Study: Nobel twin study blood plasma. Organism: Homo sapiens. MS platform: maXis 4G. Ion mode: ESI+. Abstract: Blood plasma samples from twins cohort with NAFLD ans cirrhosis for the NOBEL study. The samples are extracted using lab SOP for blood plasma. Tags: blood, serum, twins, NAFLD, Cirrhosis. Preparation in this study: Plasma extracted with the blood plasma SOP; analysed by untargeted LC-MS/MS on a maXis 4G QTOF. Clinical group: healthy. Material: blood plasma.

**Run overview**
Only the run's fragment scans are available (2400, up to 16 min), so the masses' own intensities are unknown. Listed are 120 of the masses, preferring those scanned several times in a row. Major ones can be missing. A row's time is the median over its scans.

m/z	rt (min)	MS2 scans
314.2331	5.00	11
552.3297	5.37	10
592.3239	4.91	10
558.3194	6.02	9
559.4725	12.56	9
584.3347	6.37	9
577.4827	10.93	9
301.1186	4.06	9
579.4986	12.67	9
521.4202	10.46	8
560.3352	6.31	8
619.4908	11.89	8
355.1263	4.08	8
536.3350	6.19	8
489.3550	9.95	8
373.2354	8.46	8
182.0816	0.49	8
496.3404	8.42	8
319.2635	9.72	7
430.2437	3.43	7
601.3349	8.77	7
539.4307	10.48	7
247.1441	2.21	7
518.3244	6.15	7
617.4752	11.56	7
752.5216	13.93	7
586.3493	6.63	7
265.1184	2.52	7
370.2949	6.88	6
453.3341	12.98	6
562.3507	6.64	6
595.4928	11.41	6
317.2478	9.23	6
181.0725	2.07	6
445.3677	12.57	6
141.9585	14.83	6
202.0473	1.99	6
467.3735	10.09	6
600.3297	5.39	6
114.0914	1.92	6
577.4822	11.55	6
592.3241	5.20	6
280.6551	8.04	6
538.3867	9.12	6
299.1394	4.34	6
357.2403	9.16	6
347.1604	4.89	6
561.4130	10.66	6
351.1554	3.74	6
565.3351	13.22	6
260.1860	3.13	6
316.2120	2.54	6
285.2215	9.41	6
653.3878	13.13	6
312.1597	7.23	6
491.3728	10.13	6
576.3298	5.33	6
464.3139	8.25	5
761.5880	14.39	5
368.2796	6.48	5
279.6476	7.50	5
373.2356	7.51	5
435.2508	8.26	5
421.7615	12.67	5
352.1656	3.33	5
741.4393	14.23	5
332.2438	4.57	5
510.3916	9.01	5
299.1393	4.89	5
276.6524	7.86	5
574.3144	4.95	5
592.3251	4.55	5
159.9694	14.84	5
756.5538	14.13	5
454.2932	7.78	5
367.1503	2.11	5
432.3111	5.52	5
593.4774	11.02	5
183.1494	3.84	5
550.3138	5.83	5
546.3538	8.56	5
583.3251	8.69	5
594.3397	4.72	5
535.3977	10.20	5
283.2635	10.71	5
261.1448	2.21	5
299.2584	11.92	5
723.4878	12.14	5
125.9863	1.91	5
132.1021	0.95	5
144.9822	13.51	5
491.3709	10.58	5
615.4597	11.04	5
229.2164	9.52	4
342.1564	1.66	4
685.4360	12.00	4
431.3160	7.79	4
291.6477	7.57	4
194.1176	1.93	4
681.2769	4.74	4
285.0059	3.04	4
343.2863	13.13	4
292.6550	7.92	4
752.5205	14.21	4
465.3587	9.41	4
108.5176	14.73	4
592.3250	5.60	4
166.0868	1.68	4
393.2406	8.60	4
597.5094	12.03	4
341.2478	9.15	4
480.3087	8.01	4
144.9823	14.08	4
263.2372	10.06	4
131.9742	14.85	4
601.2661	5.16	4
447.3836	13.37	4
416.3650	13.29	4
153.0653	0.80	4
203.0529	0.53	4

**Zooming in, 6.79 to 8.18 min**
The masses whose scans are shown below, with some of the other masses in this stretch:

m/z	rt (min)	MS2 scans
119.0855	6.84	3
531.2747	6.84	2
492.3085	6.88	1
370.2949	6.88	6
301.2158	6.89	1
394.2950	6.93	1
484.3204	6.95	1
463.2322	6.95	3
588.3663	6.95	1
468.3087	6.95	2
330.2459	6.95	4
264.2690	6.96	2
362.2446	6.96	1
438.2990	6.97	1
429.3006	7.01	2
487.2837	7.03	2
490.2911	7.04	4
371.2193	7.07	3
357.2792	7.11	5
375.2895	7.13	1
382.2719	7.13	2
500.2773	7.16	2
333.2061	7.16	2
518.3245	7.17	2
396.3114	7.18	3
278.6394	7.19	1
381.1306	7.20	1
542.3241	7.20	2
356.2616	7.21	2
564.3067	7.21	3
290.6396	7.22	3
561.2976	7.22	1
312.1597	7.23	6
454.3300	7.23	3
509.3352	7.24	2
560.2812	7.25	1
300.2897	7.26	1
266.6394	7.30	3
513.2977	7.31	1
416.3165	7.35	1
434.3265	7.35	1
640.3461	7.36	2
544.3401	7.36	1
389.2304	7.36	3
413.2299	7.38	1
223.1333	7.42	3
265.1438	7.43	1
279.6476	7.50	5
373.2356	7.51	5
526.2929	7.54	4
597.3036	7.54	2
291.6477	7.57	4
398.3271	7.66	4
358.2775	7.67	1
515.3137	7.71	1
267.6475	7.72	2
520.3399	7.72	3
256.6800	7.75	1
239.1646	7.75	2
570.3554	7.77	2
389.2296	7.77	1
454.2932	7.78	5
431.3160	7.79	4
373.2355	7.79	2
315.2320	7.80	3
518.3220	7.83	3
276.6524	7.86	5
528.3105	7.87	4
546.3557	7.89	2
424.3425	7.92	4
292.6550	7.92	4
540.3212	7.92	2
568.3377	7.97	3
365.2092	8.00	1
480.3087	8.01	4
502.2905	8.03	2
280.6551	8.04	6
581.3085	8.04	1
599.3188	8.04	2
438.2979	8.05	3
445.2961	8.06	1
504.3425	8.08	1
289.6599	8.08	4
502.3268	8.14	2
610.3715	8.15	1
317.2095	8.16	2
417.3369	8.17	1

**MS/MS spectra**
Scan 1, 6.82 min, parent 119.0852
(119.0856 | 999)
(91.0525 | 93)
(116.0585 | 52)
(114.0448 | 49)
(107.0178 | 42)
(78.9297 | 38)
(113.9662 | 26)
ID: The ion is C9H11+. A better scan would help confirm this.

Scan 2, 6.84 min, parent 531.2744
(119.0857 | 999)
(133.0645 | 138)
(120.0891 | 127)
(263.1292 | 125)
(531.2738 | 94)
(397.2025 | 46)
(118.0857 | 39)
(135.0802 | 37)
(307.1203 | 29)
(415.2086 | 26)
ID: Low-mass fragments fit 133.0645 C9H9O+, 119.0857 C9H11+.

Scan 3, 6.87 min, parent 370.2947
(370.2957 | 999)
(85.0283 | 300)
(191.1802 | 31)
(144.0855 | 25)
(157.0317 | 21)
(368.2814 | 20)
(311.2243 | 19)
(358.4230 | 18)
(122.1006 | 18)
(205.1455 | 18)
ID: Tentative composition C21H40NO4+. Estimated probability 0.83.
Annotated peaks:
85.0283 C4H5O2+
191.1802 C14H23+
370.2957 C21H40NO4+ precursor

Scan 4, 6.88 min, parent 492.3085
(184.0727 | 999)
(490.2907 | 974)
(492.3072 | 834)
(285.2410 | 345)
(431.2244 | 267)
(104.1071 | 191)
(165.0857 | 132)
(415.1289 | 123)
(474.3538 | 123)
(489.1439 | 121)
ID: [M+H]+ of LPC 16:2, C24H46NO7P (rule-based lipid annotation).
Annotated peaks:
104.1071 C5H14NO+
492.3072 C24H47NO7P+ precursor

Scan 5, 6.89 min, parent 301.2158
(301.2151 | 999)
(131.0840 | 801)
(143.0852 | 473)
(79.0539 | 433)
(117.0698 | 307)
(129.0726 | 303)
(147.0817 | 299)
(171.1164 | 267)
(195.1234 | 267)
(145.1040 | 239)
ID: The ion is C20H29O2+. Some main peaks are unassigned, so the spectrum may be mixed.

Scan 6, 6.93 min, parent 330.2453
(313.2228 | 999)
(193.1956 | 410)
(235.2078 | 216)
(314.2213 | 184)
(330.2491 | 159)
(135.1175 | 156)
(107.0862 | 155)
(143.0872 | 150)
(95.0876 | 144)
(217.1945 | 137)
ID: Tentative composition C18H36NO2S+. A better scan would help confirm this.

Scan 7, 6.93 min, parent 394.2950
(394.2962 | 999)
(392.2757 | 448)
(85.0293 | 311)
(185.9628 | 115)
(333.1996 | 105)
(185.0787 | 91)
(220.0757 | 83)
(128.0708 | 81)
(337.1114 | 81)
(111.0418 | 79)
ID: Tentative composition C23H40NO4+. A better scan would help confirm this.

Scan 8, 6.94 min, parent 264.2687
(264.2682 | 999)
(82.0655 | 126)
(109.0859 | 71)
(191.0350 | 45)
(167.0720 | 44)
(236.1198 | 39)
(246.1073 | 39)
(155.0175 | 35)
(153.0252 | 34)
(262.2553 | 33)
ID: Tentative composition C18H34N+.

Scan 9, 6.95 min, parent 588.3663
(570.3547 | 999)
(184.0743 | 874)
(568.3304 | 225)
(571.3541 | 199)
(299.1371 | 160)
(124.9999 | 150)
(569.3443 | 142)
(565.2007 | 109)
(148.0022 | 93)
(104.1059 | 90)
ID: The ion is C30H55NO8P+. A better scan would help confirm this. Estimated probability 0.92.
Annotated peaks:
124.9999 C2H6O4P+
570.3547 C30H53NO7P+ (H2O lost)

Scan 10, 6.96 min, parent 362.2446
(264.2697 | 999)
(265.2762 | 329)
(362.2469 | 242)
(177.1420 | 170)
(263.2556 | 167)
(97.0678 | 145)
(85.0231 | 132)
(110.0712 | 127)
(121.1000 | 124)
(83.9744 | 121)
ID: Tentative composition C18H37NO4P+. A better scan would help confirm this.

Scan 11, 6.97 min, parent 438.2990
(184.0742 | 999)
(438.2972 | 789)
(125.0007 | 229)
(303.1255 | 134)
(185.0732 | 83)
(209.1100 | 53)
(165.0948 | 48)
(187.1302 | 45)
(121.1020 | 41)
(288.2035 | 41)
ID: Tentative composition C21H45NO6P+. A better scan would help confirm this. Estimated probability 0.78.
Annotated peaks:
121.1020 C9H13+
125.0007 C2H6O4P+
438.2972 C21H45NO6P+ precursor

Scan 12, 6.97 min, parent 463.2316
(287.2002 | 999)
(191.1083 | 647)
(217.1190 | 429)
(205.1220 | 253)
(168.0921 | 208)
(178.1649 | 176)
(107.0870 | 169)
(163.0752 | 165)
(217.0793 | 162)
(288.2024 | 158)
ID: The ion is C25H35O8+. A better scan would help confirm this.

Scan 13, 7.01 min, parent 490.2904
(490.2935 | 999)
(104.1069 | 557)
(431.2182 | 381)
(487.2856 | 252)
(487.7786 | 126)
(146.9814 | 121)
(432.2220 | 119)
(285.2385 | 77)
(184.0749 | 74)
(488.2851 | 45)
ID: Tentatively the lipid LPC 14:0 (C22H46NO7P, [M+Na]+). Estimated probability 0.54.
Annotated peaks:
104.1069 C5H14NO+
146.9814 C2H5NaO4P+
431.2182 C19H37NaO7P+ (C3H9N lost)
490.2935 C22H46NNaO7P+ precursor

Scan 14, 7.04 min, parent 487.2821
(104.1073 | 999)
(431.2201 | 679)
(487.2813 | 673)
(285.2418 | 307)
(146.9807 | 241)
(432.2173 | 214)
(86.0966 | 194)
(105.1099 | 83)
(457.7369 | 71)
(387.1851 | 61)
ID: Losses from the precursor: C4H8 to 431.2201. Low-mass fragments fit 104.1073 C5H14NO+, 86.0966 C5H12N+. Often a marker: 104.1073 (choline), 86.0966 (leucine or isoleucine immonium); isomers are possible.

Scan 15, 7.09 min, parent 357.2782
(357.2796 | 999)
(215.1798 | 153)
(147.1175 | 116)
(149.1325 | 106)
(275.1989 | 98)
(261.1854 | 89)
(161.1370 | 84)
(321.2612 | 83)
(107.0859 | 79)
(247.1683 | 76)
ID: Tentative composition C24H37O2+.

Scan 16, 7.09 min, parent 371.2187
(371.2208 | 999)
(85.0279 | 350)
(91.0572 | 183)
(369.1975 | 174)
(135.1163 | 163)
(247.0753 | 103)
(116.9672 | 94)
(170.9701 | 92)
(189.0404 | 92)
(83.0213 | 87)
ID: Tentative composition C21H32NaO4+. A better scan would help confirm this.

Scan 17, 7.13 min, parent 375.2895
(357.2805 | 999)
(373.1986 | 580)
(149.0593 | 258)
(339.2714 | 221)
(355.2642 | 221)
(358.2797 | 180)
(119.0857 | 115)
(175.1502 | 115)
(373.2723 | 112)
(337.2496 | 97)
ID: The ion is C24H39O3+.

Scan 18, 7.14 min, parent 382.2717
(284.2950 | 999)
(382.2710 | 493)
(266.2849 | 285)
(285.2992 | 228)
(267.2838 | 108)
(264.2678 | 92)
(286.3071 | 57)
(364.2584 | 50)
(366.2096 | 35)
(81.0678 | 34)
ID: Tentatively the lipid SPBP 18:0;O2 (C18H40NO5P, [M+H]+). A better scan would help confirm this. Estimated probability 0.54.
Annotated peaks:
284.2950 C18H38NO+ (H3PO4 lost)
382.2710 C18H41NO5P+ precursor

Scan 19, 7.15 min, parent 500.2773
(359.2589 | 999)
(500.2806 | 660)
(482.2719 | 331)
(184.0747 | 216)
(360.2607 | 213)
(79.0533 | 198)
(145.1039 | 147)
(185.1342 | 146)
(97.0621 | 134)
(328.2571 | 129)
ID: Precursor ion composition C25H43NO7P+; no structure assigned.
Annotated peaks:
79.0533 C6H7+
359.2589 C23H35O3+
500.2806 C25H43NO7P+ precursor

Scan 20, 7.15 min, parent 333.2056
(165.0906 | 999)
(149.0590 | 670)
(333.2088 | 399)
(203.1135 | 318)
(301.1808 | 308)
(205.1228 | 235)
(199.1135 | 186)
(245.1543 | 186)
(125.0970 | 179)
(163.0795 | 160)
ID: Tentative composition C20H29O4+. Estimated probability 0.82.
Structure candidates for C20H28O4 [M+H]+, most likely first:
9% CC(C)c1c(O)cc2c(c1O)CCC1C(C)C(C(=O)O)CCC21C
3% Carnosic acid, CC(C)c1cc2c(c(O)c1O)C1(C(=O)O)CCCC(C)(C)C1CC2
88% none of these
Annotated peaks:
125.0970 C8H13O+
149.0590 C9H9O2+
165.0906 C10H13O2+
205.1228 C13H17O2+
245.1543 C16H21O2+ (C4H8O2 lost)
301.1808 C19H25O3+ (CH4O lost)
333.2088 C20H29O4+ precursor

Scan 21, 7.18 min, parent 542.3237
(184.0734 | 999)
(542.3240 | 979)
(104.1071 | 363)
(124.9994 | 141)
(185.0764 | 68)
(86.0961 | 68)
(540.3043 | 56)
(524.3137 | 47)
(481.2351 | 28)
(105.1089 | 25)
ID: [M+H]+ of LPC 20:5, C28H48NO7P (rule-based lipid annotation). Double-bond position and branching are not determined.
Annotated peaks:
86.0961 C5H12N+
104.1071 C5H14NO+
124.9994 C2H6O4P+
524.3137 C28H47NO6P+ (H2O lost)
542.3240 C28H49NO7P+ precursor

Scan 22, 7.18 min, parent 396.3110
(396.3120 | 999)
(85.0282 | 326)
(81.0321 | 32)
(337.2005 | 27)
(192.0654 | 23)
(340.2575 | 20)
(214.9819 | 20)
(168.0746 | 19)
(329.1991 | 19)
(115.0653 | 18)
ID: The ion is C23H42NO4+. Estimated probability 0.91.
Annotated peaks:
85.0282 C4H5O2+
396.3120 C23H42NO4+ precursor

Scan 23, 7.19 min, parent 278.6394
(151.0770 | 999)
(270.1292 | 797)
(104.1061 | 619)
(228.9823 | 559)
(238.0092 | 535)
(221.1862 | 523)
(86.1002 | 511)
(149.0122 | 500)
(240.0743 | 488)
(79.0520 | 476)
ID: No annotation.

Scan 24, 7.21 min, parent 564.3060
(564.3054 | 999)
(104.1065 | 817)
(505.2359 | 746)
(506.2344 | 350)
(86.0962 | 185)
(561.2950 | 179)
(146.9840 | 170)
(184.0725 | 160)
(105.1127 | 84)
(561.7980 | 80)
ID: Appears at about the same time as scan 21, and the two masses fit one molecule, C28H48NO7P, as [M+H]+ there and [M+Na]+ here. So this ion is probably C28H48NNaO7P+.

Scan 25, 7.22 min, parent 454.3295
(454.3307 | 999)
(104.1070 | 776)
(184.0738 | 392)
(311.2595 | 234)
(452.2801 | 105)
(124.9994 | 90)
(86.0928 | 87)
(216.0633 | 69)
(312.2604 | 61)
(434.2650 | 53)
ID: Probably LPC O-14:0, C22H48NO6P, as [M+H]+. Estimated probability 0.73.
Annotated peaks:
104.1070 C5H14NO+
124.9994 C2H6O4P+
216.0633 C5H15NO6P+
454.3307 C22H49NO6P+ precursor

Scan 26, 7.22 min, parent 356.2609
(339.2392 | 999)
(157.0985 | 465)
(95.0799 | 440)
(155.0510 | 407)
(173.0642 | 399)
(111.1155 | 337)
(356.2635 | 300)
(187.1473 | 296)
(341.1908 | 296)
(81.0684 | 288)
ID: Tentative composition C20H38NO2S+. A better scan would help confirm this. Some main peaks are unassigned, so the spectrum may be mixed.

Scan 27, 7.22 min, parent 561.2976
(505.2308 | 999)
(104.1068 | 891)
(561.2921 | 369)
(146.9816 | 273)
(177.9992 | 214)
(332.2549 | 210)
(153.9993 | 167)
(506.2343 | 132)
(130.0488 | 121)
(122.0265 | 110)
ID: Low-mass fragments fit 104.1068 C5H14NO+. Often a marker: 104.1068 (choline); isomers are possible.

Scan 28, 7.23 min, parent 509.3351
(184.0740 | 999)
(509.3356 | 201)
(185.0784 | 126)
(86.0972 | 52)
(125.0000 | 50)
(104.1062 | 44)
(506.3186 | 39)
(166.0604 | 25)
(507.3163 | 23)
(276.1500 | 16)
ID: Tentative composition C24H50N2O7P+. A better scan would help confirm this. Estimated probability 0.72.
Structure candidates for C24H49N2O7P [M+H]+, most likely first:
25% CCCCCCCCCCCCCCCC(=O)NC(COP(=O)([O-])OCC[N+](C)(C)C)C(=O)O
75% none of these
Annotated peaks:
86.0972 C5H12N+
104.1062 C5H14NO+
125.0000 C2H6O4P+
509.3356 C24H50N2O7P+ precursor

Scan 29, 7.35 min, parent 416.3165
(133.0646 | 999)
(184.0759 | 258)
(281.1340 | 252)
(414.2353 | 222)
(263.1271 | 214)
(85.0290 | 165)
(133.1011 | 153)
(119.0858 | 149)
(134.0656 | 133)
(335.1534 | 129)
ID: The ion is C26H42NO3+. Estimated probability 0.94.
Annotated peaks:
85.0290 C4H5O2+
119.0858 C9H11+
133.0646 C9H9O+
133.1011 C10H13+

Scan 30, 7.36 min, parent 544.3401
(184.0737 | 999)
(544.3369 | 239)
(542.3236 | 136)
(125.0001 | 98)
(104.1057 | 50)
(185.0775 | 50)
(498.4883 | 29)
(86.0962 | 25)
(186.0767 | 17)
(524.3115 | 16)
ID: Lipid: LPC 20:4 (C28H50NO7P, [M+H]+).
Annotated peaks:
125.0001 C2H6O4P+
544.3369 C28H51NO7P+ precursor

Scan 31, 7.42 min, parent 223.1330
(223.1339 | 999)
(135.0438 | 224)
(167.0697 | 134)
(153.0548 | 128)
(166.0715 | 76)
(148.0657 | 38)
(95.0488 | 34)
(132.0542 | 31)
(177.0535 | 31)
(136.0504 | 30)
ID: The ion is C13H19O3+. Estimated probability 0.99.
Annotated peaks:
95.0488 C6H7O+
135.0438 C8H7O2+ (C5H12O lost)
153.0548 C8H9O3+ (C5H10 lost)
167.0697 C9H11O3+ (C4H8 lost)
223.1339 C13H19O3+ precursor

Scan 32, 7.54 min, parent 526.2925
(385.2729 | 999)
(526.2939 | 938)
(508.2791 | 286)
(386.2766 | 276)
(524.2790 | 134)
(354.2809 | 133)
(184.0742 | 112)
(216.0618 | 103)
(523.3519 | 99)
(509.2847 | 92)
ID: The ion is C27H45NO7P+. Estimated probability 1.00.
Annotated peaks:
385.2729 C25H37O3+
526.2939 C27H45NO7P+ precursor

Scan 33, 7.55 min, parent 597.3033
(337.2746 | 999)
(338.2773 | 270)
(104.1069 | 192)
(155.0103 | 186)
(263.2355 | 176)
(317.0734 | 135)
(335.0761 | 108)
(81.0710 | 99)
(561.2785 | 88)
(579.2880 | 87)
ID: Tentatively the lipid LPI 18:2 (C27H49O12P, [M+H]+). A better scan would help confirm this. Estimated probability 0.55.
Annotated peaks:
155.0103 C3H8O5P+
337.2746 C21H37O3+

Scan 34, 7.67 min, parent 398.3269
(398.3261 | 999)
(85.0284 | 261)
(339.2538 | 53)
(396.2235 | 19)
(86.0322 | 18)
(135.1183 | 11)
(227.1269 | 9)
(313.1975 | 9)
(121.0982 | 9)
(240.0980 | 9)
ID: [M+H]+ of CAR 16:1, C23H43NO4 (rule-based lipid annotation).
Annotated peaks:
85.0284 C4H5O2+
339.2538 C20H35O4+ (C3H9N lost)
398.3261 C23H44NO4+ precursor

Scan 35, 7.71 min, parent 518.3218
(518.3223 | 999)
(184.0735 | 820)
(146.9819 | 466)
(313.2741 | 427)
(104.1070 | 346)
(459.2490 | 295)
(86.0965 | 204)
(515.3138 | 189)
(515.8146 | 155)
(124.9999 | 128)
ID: The ion is C24H50NNaO7P+. Estimated probability 1.00.
Annotated peaks:
86.0965 C5H12N+
104.1070 C5H14NO+
146.9819 C2H5NaO4P+
313.2741 C19H37O3+
459.2490 C21H41NaO7P+ (C3H9N lost)

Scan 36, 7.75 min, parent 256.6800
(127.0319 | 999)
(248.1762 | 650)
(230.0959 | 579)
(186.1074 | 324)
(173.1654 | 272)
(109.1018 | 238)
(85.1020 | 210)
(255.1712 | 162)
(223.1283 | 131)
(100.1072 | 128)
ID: No annotation.

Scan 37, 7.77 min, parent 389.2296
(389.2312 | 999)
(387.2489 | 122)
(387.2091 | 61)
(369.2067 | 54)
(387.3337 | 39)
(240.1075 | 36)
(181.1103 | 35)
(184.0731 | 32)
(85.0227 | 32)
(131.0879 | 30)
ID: Tentative composition C21H34NaO5+. A better scan would help confirm this.

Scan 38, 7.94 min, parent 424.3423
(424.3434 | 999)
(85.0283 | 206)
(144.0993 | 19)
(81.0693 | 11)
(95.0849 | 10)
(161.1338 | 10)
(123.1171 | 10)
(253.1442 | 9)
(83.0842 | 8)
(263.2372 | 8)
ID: The ion is C25H46NO4+. Estimated probability 1.00.
Annotated peaks:
81.0693 C6H9+
85.0283 C4H5O2+
95.0849 C7H11+
123.1171 C9H15+
253.1442 C14H21O4+
424.3434 C25H46NO4+ precursor

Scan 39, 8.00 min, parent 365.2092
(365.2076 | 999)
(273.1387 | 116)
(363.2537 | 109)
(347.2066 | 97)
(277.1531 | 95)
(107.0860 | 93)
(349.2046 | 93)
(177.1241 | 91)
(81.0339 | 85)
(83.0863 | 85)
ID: Tentative composition C22H30NaO3+. Another ion of the same compound would help confirm this.

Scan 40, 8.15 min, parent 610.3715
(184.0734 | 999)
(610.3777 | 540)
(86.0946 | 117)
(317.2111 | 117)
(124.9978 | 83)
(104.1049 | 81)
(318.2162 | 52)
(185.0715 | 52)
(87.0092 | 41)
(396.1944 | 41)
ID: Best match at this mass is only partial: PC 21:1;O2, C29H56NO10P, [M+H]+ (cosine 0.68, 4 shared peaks).

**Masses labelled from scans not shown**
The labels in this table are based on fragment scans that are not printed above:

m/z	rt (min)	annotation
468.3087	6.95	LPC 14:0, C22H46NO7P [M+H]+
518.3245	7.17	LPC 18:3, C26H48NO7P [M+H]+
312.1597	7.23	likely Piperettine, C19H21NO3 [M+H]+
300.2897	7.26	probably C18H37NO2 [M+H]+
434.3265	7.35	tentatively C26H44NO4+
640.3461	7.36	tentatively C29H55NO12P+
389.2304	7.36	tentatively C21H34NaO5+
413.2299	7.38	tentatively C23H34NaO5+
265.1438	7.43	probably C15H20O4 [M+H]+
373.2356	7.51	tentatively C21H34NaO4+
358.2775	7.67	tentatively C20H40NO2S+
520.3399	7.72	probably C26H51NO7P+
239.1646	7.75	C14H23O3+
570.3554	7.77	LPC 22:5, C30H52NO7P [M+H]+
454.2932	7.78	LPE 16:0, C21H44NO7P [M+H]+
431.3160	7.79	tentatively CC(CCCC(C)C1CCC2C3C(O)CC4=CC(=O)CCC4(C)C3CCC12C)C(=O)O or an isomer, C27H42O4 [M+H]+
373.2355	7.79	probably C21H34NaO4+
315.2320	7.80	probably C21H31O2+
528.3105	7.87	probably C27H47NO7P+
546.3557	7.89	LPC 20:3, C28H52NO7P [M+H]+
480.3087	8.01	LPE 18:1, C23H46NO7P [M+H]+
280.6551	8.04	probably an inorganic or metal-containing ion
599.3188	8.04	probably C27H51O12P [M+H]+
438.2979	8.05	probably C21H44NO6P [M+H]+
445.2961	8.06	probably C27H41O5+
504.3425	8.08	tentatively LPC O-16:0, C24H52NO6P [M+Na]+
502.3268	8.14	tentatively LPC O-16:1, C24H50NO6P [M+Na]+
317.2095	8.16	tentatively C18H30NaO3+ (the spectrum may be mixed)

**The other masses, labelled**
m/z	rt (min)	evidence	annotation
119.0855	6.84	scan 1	probably C9H11+
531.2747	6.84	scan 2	unknown
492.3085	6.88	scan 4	LPC 16:2, C24H46NO7P [M+H]+
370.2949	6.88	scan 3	tentatively C21H40NO4+
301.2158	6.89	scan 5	probably C20H29O2+ (the spectrum may be mixed)
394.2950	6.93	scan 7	tentatively C23H40NO4+
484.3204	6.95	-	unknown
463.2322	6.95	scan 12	probably C25H35O8+
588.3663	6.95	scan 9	probably C30H55NO8P+
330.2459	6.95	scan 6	tentatively C18H36NO2S+
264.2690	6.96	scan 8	tentatively C18H34N+
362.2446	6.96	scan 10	tentatively C18H37NO4P+
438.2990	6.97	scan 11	tentatively C21H45NO6P+
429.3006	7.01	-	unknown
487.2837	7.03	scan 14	unknown
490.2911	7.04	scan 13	tentatively LPC 14:0, C22H46NO7P [M+Na]+
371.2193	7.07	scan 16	tentatively C21H32NaO4+
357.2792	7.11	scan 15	tentatively C24H37O2+
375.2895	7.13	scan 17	probably C24H39O3+
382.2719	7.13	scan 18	tentatively SPBP 18:0;O2, C18H40NO5P [M+H]+
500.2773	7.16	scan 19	C25H43NO7P+
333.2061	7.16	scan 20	tentatively C20H29O4+
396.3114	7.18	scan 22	C23H42NO4+
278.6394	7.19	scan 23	unknown
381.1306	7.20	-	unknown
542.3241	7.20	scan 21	LPC 20:5, C28H48NO7P [M+H]+
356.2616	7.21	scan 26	tentatively C20H38NO2S+ (the spectrum may be mixed)
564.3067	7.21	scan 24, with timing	probably [M+Na]+ of the molecule that gives 542.3241 (LPC 20:5)
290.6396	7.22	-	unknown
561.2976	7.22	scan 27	unknown
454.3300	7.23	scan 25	likely LPC O-14:0, C22H48NO6P [M+H]+
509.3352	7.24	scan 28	tentatively C24H50N2O7P+
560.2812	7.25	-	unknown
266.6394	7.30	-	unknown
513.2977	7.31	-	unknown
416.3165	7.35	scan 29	C26H42NO3+
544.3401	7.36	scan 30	LPC 20:4, C28H50NO7P [M+H]+
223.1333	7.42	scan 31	C13H19O3+
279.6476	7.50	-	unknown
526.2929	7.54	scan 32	C27H45NO7P+
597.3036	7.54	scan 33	tentatively LPI 18:2, C27H49O12P [M+H]+
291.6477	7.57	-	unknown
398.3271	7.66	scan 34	CAR 16:1, C23H43NO4 [M+H]+
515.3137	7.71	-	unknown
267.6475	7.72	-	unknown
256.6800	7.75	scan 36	unknown
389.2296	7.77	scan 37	tentatively C21H34NaO5+
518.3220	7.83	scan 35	C24H50NNaO7P+
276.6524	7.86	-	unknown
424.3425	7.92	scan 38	C25H46NO4+
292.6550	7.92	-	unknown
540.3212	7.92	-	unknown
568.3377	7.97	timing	probably [M+Na]+ of the molecule that gives 546.3557 (LPC 20:3)
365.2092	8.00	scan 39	tentatively C22H30NaO3+
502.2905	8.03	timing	probably [M+Na]+ of the molecule that gives 480.3087 (LPE 18:1)
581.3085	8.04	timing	probably [M+H-H2O]+ of the molecule that gives 599.3188 (C27H51O12P)
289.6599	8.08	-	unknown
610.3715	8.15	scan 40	unknown
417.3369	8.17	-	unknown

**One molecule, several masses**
- At 7.20 min, 2 masses probably come from one molecule, LPC 20:5 (C28H48NO7P): 542.3241 [M+H]+ and 564.3067 [M+Na]+.
- At 7.89 min, 2 masses probably come from one molecule, LPC 20:3 (C28H52NO7P): 546.3557 [M+H]+ and 568.3377 [M+Na]+.
- At 8.01 min, 2 masses probably come from one molecule, LPE 18:1 (C23H46NO7P): 480.3087 [M+H]+ and 502.2905 [M+Na]+.
- At 8.04 min, 2 masses probably come from one molecule, C27H51O12P: 599.3188 [M+H]+ and 581.3085 [M+H-H2O]+.